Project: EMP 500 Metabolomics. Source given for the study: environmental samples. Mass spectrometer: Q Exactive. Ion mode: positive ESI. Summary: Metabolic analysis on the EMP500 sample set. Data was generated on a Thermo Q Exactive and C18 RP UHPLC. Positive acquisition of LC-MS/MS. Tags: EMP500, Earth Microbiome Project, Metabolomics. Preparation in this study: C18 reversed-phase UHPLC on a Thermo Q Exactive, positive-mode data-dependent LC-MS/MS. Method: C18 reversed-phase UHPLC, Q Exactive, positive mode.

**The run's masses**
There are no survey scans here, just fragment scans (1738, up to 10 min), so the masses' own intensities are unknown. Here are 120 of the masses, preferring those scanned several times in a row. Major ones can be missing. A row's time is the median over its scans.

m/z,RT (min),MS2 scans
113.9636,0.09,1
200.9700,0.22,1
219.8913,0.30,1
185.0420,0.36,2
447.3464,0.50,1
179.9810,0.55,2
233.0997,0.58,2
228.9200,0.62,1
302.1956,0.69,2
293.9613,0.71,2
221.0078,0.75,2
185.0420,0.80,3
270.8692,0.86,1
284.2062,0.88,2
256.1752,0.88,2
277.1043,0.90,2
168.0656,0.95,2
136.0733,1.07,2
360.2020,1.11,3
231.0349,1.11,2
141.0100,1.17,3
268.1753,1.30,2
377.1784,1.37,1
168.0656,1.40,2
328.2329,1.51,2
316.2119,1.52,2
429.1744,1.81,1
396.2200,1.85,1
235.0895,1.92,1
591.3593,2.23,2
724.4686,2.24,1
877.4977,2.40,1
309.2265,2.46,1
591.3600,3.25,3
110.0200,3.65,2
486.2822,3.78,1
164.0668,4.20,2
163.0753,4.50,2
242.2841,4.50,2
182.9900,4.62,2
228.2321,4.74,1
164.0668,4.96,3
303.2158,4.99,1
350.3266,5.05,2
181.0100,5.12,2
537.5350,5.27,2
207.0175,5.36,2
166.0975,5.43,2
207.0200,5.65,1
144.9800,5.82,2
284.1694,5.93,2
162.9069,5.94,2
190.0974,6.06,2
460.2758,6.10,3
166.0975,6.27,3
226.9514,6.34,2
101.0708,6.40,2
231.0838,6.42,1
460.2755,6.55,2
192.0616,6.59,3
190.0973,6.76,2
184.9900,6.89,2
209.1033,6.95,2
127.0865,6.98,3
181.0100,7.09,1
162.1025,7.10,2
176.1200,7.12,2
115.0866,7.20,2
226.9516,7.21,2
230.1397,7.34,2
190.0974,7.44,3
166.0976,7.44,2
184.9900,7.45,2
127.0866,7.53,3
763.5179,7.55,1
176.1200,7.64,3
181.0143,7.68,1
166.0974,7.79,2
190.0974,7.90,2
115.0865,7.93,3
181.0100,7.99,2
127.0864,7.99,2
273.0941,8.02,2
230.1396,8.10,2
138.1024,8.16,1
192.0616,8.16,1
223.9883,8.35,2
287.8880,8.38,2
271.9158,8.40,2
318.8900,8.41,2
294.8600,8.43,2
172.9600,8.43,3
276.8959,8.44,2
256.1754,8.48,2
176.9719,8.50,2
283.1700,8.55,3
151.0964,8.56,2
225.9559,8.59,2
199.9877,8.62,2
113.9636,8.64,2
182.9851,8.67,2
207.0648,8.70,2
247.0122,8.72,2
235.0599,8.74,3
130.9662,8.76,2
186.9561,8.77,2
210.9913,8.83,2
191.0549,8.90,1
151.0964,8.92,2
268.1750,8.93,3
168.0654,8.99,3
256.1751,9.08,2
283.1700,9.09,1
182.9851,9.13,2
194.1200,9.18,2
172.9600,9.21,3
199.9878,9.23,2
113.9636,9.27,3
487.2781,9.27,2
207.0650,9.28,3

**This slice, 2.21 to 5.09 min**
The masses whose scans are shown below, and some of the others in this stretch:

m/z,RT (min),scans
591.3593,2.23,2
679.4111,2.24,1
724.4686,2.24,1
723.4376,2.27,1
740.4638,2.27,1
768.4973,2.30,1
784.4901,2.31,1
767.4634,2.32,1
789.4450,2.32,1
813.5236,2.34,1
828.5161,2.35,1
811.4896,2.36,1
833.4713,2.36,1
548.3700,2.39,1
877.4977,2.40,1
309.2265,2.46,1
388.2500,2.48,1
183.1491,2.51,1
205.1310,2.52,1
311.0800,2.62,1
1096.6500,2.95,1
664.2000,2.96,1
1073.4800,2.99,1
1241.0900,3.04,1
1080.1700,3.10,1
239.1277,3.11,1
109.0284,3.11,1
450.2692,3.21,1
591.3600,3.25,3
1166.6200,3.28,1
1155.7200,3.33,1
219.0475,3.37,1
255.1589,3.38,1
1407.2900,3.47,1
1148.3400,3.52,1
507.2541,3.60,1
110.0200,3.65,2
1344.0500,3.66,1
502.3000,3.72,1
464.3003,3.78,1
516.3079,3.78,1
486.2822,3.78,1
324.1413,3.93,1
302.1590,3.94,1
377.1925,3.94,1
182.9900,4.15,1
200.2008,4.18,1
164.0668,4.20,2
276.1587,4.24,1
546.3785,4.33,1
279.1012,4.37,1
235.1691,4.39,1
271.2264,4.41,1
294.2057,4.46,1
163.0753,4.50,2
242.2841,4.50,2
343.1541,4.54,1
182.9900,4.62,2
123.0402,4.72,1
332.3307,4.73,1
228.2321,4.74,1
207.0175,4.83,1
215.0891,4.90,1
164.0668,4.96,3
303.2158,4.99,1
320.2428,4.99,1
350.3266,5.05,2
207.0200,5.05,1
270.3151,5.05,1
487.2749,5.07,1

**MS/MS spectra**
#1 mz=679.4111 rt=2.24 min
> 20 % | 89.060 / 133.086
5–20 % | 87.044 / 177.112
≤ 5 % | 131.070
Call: Likely HO-PEG15-OH, OCCOCCOCCOCCOCCOCCOCCOCCOCCOCCOCCOCCOCCOCCOCCO (C30H62O16, [M+H]+). Confidence 0.86.
Peak formulas, by exact mass:
- m/z 87.044 C4H7O2+
- m/z 89.060 C4H9O2+ (*CCOCCO)
- m/z 131.070 C6H11O3+
- m/z 177.112 C8H17O4+ (*CCOCCOCCOCCO)
Structure candidates for C30H62O16 [M+H]+, most likely first:
- HO-PEG15-OH, OCCOCCOCCOCCOCCOCCOCCOCCOCCOCCOCCOCCOCCOCCOCCO (86%)
- other (14%)

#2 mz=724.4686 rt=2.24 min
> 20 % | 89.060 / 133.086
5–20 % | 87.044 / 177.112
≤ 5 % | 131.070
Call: Ion formula probably C32H70NO16+. Confidence 0.59.
Peak formulas, by exact mass:
- m/z 87.044 C4H7O2+
- m/z 89.060 C4H9O2+
- m/z 131.070 C6H11O3+
- m/z 177.112 C8H17O4+
Structure candidates for C32H66O16 [M+NH4]+, most likely first:
- OCCOCCOCCOCCOCCOCCOCCOCCCCOCCOCCOCCOCCOCCOCCOCCO (in silico) (11%)
- CCOCCOCCOCCOCCOCCOCCOCCOCCOCCOCCOCCOCCOCCOCCOCCO (4%)
- other (85%)

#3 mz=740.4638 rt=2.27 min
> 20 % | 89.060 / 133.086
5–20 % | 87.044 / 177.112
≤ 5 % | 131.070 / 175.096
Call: Likely HO-PEG16-OH, OCCOCCOCCOCCOCCOCCOCCOCCOCCOCCOCCOCCOCCOCCOCCOCCO (C32H66O17, [M+NH4]+). Confidence 0.84.
Peak formulas, by exact mass:
- m/z 87.044 C4H7O2+
- m/z 89.060 C4H9O2+ (*CCOCCO)
- m/z 131.070 C6H11O3+
- m/z 177.112 C8H17O4+ (*CCOCCOCCOCCO)
Structure candidates for C32H66O17 [M+NH4]+, most likely first:
- HO-PEG16-OH, OCCOCCOCCOCCOCCOCCOCCOCCOCCOCCOCCOCCOCCOCCOCCOCCO (84%)
- other (16%)

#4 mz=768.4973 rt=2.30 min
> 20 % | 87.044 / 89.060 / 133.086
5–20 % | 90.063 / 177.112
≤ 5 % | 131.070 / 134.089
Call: Ion C34H74NO17+, likely [M+NH4]+ of C34H70O17; structure open. Confidence 0.83.
Peak formulas, by exact mass:
- m/z 87.044 C4H7O2+
- m/z 89.060 C4H9O2+
- m/z 131.070 C6H11O3+
- m/z 177.112 C8H17O4+
Structure candidates for C34H70O17 [M+NH4]+, most likely first:
- CCOCCOCCOCCOCCOCCOCCOCCOCCOCCOCCOCCOCCOCCOCCOCCOCCO (in silico) (14%)
- other (86%)

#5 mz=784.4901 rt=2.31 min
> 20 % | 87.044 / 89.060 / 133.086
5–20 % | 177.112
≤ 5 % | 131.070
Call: Likely HO-PEG17-OH, OCCOCCOCCOCCOCCOCCOCCOCCOCCOCCOCCOCCOCCOCCOCCOCCOCCO (C34H70O18, [M+NH4]+). Confidence 0.87.
Peak formulas, by exact mass:
- m/z 87.044 C4H7O2+
- m/z 89.060 C4H9O2+ (*CCOCCO)
- m/z 131.070 C6H11O3+
- m/z 177.112 C8H17O4+ (*CCOCCOCCOCCO)
Structure candidates for C34H70O18 [M+NH4]+, most likely first:
- HO-PEG17-OH, OCCOCCOCCOCCOCCOCCOCCOCCOCCOCCOCCOCCOCCOCCOCCOCCOCCO (87%)
- other (13%)

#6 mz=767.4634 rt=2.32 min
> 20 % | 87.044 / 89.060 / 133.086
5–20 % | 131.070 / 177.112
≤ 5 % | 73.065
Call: Appears at about the same time as scan 5, and together they fit one molecule, C34H70O18, as [M+NH4]+ there and [M+H]+ here. Likely HO-PEG17-OH, OCCOCCOCCOCCOCCOCCOCCOCCOCCOCCOCCOCCOCCOCCOCCOCCOCCO (C34H70O18, [M+H]+). Confidence 0.80. Likely class: Organooxygen compounds.
Peak formulas, by exact mass:
- m/z 87.044 C4H7O2+
- m/z 89.060 C4H9O2+ (*CCOCCO)
- m/z 131.070 C6H11O3+
- m/z 177.112 C8H17O4+ (*CCOCCOCCOCCO)
Structure candidates for C34H70O18 [M+H]+, most likely first:
- HO-PEG17-OH, OCCOCCOCCOCCOCCOCCOCCOCCOCCOCCOCCOCCOCCOCCOCCOCCOCCO (80%)
- other (20%)

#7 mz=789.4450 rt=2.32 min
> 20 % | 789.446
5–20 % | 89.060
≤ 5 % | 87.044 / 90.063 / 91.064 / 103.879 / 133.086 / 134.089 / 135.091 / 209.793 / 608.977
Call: Comes out with scan 5, and together they fit one molecule, C34H70O18, as [M+NH4]+ there and [M+Na]+ here. Likely HO-PEG17-OH, OCCOCCOCCOCCOCCOCCOCCOCCOCCOCCOCCOCCOCCOCCOCCOCCOCCO (C34H70O18, [M+Na]+). Confidence 0.75. Likely class: Organooxygen compounds. Another ion of the same compound would help confirm this.
Peak formulas, by exact mass:
- m/z 87.044 C4H7O2+
- m/z 89.060 C4H9O2+ (*CCOCCO)
- m/z 789.446 C34H70NaO18+ (precursor)

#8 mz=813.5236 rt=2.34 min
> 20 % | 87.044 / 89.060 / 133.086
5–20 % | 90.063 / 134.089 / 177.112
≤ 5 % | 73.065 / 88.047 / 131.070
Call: Ion C36H78NO18+, likely [M+NH4]+ of C36H74O18; structure open. The selected precursor is its M+1 isotope peak. Confidence 0.76.

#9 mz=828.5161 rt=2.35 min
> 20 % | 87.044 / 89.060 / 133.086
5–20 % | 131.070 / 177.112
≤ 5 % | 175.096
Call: Likely OCCOCCOCCOCCOCCOCCOCCOCCOCCOCCOCCOCCOCCOCCOCCOCCOCCOCCO (C36H74O19, [M+NH4]+). Confidence 0.70.
Peak formulas, by exact mass:
- m/z 87.044 C4H7O2+
- m/z 89.060 C4H9O2+ (*CCOCCO)
- m/z 131.070 C6H11O3+
- m/z 177.112 C8H17O4+ (*CCOCCOCCOCCO)
Structure candidates for C36H74O19 [M+NH4]+, most likely first:
- OCCOCCOCCOCCOCCOCCOCCOCCOCCOCCOCCOCCOCCOCCOCCOCCOCCOCCO (70%)
- other (30%)

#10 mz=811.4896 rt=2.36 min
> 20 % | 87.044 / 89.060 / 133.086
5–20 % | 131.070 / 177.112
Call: Elutes with scan 9, and the two masses fit one molecule, C36H74O19, as [M+NH4]+ there and [M+H]+ here. That would make the ion C36H75O19+.
Peak formulas, by exact mass:
- m/z 87.044 C4H7O2+
- m/z 89.060 C4H9O2+
- m/z 131.070 C6H11O3+
- m/z 177.112 C8H17O4+

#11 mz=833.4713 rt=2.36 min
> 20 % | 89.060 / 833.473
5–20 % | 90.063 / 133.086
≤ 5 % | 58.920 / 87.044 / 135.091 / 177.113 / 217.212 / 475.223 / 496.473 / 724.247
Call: Appears at about the same time as scan 9, and the two masses fit one molecule, C36H74O19, as [M+NH4]+ there and [M+Na]+ here. That would make the ion C36H74NaO19+.
Peak formulas, by exact mass:
- m/z 87.044 C4H7O2+
- m/z 89.060 C4H9O2+
- m/z 833.473 C36H74NaO19+ (precursor)

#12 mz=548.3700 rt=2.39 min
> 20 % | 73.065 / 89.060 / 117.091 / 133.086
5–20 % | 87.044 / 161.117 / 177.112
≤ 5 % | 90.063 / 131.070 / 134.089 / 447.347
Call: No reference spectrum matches. Formula candidates: C28H55NO7P+, score 0.58; C30H50N3O6+, score 0.14. The first would be C28H54NO7P as [M+H]+. Under C28H55NO7P+: peaks explained: 161.117 C8H17O3+, 117.091 C6H13O2+, 87.044 C4H7O2+, 73.065 C4H9O+.

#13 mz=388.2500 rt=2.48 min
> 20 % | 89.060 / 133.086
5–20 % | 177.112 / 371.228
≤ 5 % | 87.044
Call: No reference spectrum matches. Formula candidates: C20H38NO4S+, score 0.11. Fragments with one fitting formula: 89.060 C4H9O2+. Often a marker: 89.060 (polyethylene glycol unit); isomers are possible.

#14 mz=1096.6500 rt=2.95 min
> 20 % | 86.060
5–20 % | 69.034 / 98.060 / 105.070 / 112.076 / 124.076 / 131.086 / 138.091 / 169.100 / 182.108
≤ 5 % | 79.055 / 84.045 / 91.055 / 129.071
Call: Ion formula probably C52H90N9O16+. Confidence 0.58.
Peak formulas, by exact mass:
- m/z 69.034 C4H5O+
- m/z 84.045 C4H6NO+
- m/z 86.060 C4H8NO+
- m/z 98.060 C5H8NO+
- m/z 105.070 C8H9+
- m/z 112.076 C6H10NO+
- m/z 124.076 C7H10NO+
- m/z 131.086 C10H11+
- m/z 138.091 C8H12NO+
Structure candidates for C52H86N8O16 [M+NH4]+, most likely first:
- CCC(C)CC(C)CCCCCCCCC(=O)NC1CC(O)C(O)NC(=O)C2C(O)CCN2C(=O)C(C(O)CCN(C)C)NC(=O)C(C(O)C(O)c2ccc(O)cc2)NC(=O)C2CC(O)CN2C(=O)C(C(C)O)NC1=O (14%)
- other (86%)

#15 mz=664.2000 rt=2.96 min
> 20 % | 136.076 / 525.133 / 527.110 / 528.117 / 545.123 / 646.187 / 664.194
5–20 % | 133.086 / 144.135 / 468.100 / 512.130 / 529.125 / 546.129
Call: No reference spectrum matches. Formula: undetermined. Fragments with one fitting formula: 136.076 C8H10NO+. Often a marker: 136.076 (tyrosine immonium); isomers are possible.

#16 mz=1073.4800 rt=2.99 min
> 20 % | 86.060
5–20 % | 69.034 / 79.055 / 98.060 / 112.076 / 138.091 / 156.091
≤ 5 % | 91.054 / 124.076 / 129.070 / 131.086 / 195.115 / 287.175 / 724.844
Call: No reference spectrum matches. Formula: undetermined. Fragments with one fitting formula: 138.091 C8H12NO+, 112.076 C6H10NO+, 98.060 C5H8NO+, 86.060 C4H8NO+, 79.055 C6H7+, 69.034 C4H5O+.

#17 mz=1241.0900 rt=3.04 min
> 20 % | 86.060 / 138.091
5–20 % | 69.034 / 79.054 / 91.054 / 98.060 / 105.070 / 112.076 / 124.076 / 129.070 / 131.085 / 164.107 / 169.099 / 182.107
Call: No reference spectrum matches. Formula: undetermined. Fragments with one fitting formula: 164.107 C10H14NO+, 138.091 C8H12NO+, 131.085 C10H11+, 129.070 C10H9+, 124.076 C7H10NO+, 112.076 C6H10NO+, 105.070 C8H9+, 98.060 C5H8NO+, 91.054 C7H7+, 86.060 C4H8NO+, 79.054 C6H7+, 69.034 C4H5O+.

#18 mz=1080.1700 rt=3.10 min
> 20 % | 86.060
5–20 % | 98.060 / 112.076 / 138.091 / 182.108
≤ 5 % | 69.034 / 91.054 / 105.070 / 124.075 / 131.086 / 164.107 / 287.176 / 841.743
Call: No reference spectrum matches. Formula: undetermined. Fragments with one fitting formula: 138.091 C8H12NO+, 112.076 C6H10NO+, 98.060 C5H8NO+, 86.060 C4H8NO+.

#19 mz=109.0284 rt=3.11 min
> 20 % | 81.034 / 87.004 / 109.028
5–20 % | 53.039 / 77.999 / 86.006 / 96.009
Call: Ion formula C6H5O2+; adduct and structure open.

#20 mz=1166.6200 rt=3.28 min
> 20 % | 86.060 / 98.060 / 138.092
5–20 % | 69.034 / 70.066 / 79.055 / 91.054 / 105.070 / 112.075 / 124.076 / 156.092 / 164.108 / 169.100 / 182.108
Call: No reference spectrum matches. Formula: undetermined. Fragments with one fitting formula: 138.092 C8H12NO+, 124.076 C7H10NO+, 112.075 C6H10NO+, 105.070 C8H9+, 98.060 C5H8NO+, 91.054 C7H7+, 86.060 C4H8NO+, 79.055 C6H7+, 70.066 C4H8N+, 69.034 C4H5O+.

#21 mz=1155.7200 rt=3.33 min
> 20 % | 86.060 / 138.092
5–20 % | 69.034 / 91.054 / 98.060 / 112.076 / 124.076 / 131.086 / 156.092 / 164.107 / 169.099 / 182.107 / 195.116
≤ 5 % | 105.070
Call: Ion formula probably C56H95N14O12+. Another ion of the same compound would help confirm this. Confidence 0.63.
Peak formulas, by exact mass:
- m/z 69.034 C4H5O+
- m/z 86.060 C4H8NO+
- m/z 91.054 C7H7+
- m/z 98.060 C5H8NO+
- m/z 105.070 C8H9+
- m/z 112.076 C6H10NO+
- m/z 124.076 C7H10NO+
- m/z 131.086 C10H11+
- m/z 138.092 C8H12NO+
- m/z 164.107 C10H14NO+

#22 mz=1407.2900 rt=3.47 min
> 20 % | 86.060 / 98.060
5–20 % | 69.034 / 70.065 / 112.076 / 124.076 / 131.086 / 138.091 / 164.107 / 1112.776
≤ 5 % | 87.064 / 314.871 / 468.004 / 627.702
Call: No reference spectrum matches. Formula: undetermined. Fragments with one fitting formula: 164.107 C10H14NO+, 138.091 C8H12NO+, 131.086 C10H11+, 124.076 C7H10NO+, 112.076 C6H10NO+, 98.060 C5H8NO+, 86.060 C4H8NO+, 70.065 C4H8N+, 69.034 C4H5O+.

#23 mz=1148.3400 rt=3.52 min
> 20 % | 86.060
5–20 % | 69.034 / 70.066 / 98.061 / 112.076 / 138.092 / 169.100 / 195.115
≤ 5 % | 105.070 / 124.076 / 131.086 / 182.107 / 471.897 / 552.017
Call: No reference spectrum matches. Formula: undetermined. Fragments with one fitting formula: 112.076 C6H10NO+, 98.061 C5H8NO+, 86.060 C4H8NO+, 70.066 C4H8N+, 69.034 C4H5O+.

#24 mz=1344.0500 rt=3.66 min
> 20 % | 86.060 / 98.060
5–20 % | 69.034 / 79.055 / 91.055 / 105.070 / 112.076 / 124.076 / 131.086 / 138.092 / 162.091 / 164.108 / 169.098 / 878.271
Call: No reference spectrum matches. Formula: undetermined. Fragments with one fitting formula: 138.092 C8H12NO+, 131.086 C10H11+, 124.076 C7H10NO+, 112.076 C6H10NO+, 105.070 C8H9+, 98.060 C5H8NO+, 91.055 C7H7+, 86.060 C4H8NO+, 79.055 C6H7+, 69.034 C4H5O+.

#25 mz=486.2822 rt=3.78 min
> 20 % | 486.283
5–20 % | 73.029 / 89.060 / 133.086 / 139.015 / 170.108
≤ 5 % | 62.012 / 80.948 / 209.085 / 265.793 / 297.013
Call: Ion formula probably C26H41NNaO6+. Another ion of the same compound would help confirm this. Confidence 0.66.
Peak formulas, by exact mass:
- m/z 73.029 C3H5O2+
- m/z 486.283 C26H41NNaO6+ (precursor)

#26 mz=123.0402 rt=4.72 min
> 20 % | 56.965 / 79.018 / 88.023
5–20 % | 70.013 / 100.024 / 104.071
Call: Ion formula probably C2H7N2O4+. May be an in-source fragment. Much of the strong signal is not assigned to this ion.

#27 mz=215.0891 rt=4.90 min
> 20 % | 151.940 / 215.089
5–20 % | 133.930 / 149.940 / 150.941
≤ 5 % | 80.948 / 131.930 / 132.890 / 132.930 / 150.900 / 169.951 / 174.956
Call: Likely inorganic or metal-containing ion. Confidence 0.80.

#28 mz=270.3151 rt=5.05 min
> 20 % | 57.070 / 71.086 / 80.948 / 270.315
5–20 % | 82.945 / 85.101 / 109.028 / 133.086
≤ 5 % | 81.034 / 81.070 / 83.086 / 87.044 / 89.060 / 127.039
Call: Ion formula C18H40N+; adduct and structure open. Confidence 1.00.
Peak formulas, by exact mass:
- m/z 57.070 C4H9+
- m/z 71.086 C5H11+
- m/z 83.086 C6H11+
- m/z 85.101 C6H13+
- m/z 270.315 C18H40N+ (precursor)

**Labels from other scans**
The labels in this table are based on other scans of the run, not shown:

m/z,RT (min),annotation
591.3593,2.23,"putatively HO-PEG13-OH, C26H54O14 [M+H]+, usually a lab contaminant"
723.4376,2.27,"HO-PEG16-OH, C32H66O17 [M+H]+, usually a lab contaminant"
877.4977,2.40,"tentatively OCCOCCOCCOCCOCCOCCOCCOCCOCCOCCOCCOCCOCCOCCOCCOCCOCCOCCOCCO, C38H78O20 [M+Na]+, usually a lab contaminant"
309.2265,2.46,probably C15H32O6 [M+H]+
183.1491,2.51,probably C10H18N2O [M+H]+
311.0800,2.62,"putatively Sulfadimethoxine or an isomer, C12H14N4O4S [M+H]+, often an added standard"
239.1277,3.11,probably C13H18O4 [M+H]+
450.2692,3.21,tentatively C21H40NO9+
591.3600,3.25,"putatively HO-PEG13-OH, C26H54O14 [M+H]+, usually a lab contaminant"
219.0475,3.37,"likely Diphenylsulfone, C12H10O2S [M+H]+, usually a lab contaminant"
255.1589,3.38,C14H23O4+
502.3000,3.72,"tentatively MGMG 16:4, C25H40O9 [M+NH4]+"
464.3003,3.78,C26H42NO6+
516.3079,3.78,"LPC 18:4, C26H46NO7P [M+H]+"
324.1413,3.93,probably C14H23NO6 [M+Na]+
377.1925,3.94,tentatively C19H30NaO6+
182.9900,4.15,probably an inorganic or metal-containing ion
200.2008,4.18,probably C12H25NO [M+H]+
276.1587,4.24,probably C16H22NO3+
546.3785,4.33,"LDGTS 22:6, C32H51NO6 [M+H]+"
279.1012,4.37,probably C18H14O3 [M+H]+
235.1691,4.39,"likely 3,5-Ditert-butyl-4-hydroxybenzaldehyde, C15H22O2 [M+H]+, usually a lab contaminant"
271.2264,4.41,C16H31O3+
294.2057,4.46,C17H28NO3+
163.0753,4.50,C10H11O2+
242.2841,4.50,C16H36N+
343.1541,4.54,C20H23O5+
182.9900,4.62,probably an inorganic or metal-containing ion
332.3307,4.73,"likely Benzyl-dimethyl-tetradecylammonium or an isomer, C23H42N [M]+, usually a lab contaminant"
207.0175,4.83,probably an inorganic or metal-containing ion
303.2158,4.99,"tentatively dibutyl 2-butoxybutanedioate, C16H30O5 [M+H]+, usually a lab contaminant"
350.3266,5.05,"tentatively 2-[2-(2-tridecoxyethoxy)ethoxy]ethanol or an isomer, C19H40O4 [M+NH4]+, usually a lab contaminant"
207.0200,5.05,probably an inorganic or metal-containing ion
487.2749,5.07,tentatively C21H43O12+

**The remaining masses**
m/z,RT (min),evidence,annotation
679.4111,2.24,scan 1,"likely HO-PEG15-OH, C30H62O16 [M+H]+, usually a lab contaminant"
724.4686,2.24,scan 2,"tentatively C32H70NO16+, in a PEG-type series, so probably a contaminant"
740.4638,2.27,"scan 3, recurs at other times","likely HO-PEG16-OH, C32H66O17 [M+NH4]+, usually a lab contaminant (perhaps background, or a peak's tail)"
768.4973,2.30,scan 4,"probably C34H70O17 [M+NH4]+, in a PEG-type series, so probably a contaminant"
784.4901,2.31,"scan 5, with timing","probably [M+NH4]+ of the molecule that gives 767.4634 (likely HO-PEG17-OH), usually a lab contaminant"
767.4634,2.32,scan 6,"likely HO-PEG17-OH, C34H70O18 [M+H]+, usually a lab contaminant"
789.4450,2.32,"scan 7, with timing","probably [M+Na]+ of the molecule that gives 767.4634 (likely HO-PEG17-OH), usually a lab contaminant"
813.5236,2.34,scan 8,perhaps an isotope peak of C36H78NO18+
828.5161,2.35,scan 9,"likely OCCOCCOCCOCCOCCOCCOCCOCCOCCOCCOCCOCCOCCOCCOCCOCCOCCOCCO, C36H74O19 [M+NH4]+, usually a lab contaminant"
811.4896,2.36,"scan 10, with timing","probably [M+H]+ of the molecule that gives 828.5161 (C36H74O19), usually a lab contaminant"
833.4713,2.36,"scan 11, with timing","probably [M+Na]+ of the molecule that gives 828.5161 (C36H74O19), usually a lab contaminant"
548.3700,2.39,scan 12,unknown
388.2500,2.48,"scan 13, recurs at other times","unknown (perhaps background, or a peak's tail)"
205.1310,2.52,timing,probably [M+Na]+ of the molecule that gives 183.1491 (C10H18N2O)
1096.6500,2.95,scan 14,tentatively C52H90N9O16+
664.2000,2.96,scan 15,unknown
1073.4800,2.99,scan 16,unknown
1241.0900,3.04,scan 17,unknown
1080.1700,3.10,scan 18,unknown
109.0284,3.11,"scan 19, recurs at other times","probably C6H5O2+ (perhaps background, or a peak's tail)"
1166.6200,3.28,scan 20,unknown
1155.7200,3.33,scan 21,tentatively C56H95N14O12+
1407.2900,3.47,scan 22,unknown
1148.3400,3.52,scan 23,unknown
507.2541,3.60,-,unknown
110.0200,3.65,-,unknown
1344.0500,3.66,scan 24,unknown
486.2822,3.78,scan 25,tentatively C26H41NNaO6+
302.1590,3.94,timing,probably [M+H]+ of the molecule that gives 324.1413 (C14H23NO6)
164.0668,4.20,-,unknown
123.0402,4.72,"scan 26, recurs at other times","tentatively C2H7N2O4+ (the spectrum may be mixed) (perhaps background, or a peak's tail)"
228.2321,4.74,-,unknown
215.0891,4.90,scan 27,probably an inorganic or metal-containing ion
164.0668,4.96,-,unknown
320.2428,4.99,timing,"probably [M+NH4]+ of the molecule that gives 303.2158 (tentatively dibutyl 2-butoxybutanedioate), usually a lab contaminant"
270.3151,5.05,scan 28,C18H40N+

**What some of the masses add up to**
- At 2.32 min, 3 masses probably come from one molecule, likely HO-PEG17-OH (C34H70O18), usually a lab contaminant: 767.4634 [M+H]+, 789.4450 [M+Na]+ and 784.4901 [M+NH4]+.
- At 2.35 min, 3 masses probably come from one molecule, likely OCCOCCOCCOCCOCCOCCOCCOCCOCCOCCOCCOCCOCCOCCOCCOCCOCCOCCO (C36H74O19), usually a lab contaminant: 828.5161 [M+NH4]+, 811.4896 [M+H]+ and 833.4713 [M+Na]+.
- At 2.51 min, 2 masses probably come from one molecule, C10H18N2O: 183.1491 [M+H]+ and 205.1310 [M+Na]+.
- At 3.93 min, 2 masses probably come from one molecule, C14H23NO6: 324.1413 [M+Na]+ and 302.1590 [M+H]+.
- At 4.99 min, 2 masses probably come from one molecule, tentatively dibutyl 2-butoxybutanedioate (C16H30O5), usually a lab contaminant: 303.2158 [M+H]+ and 320.2428 [M+NH4]+.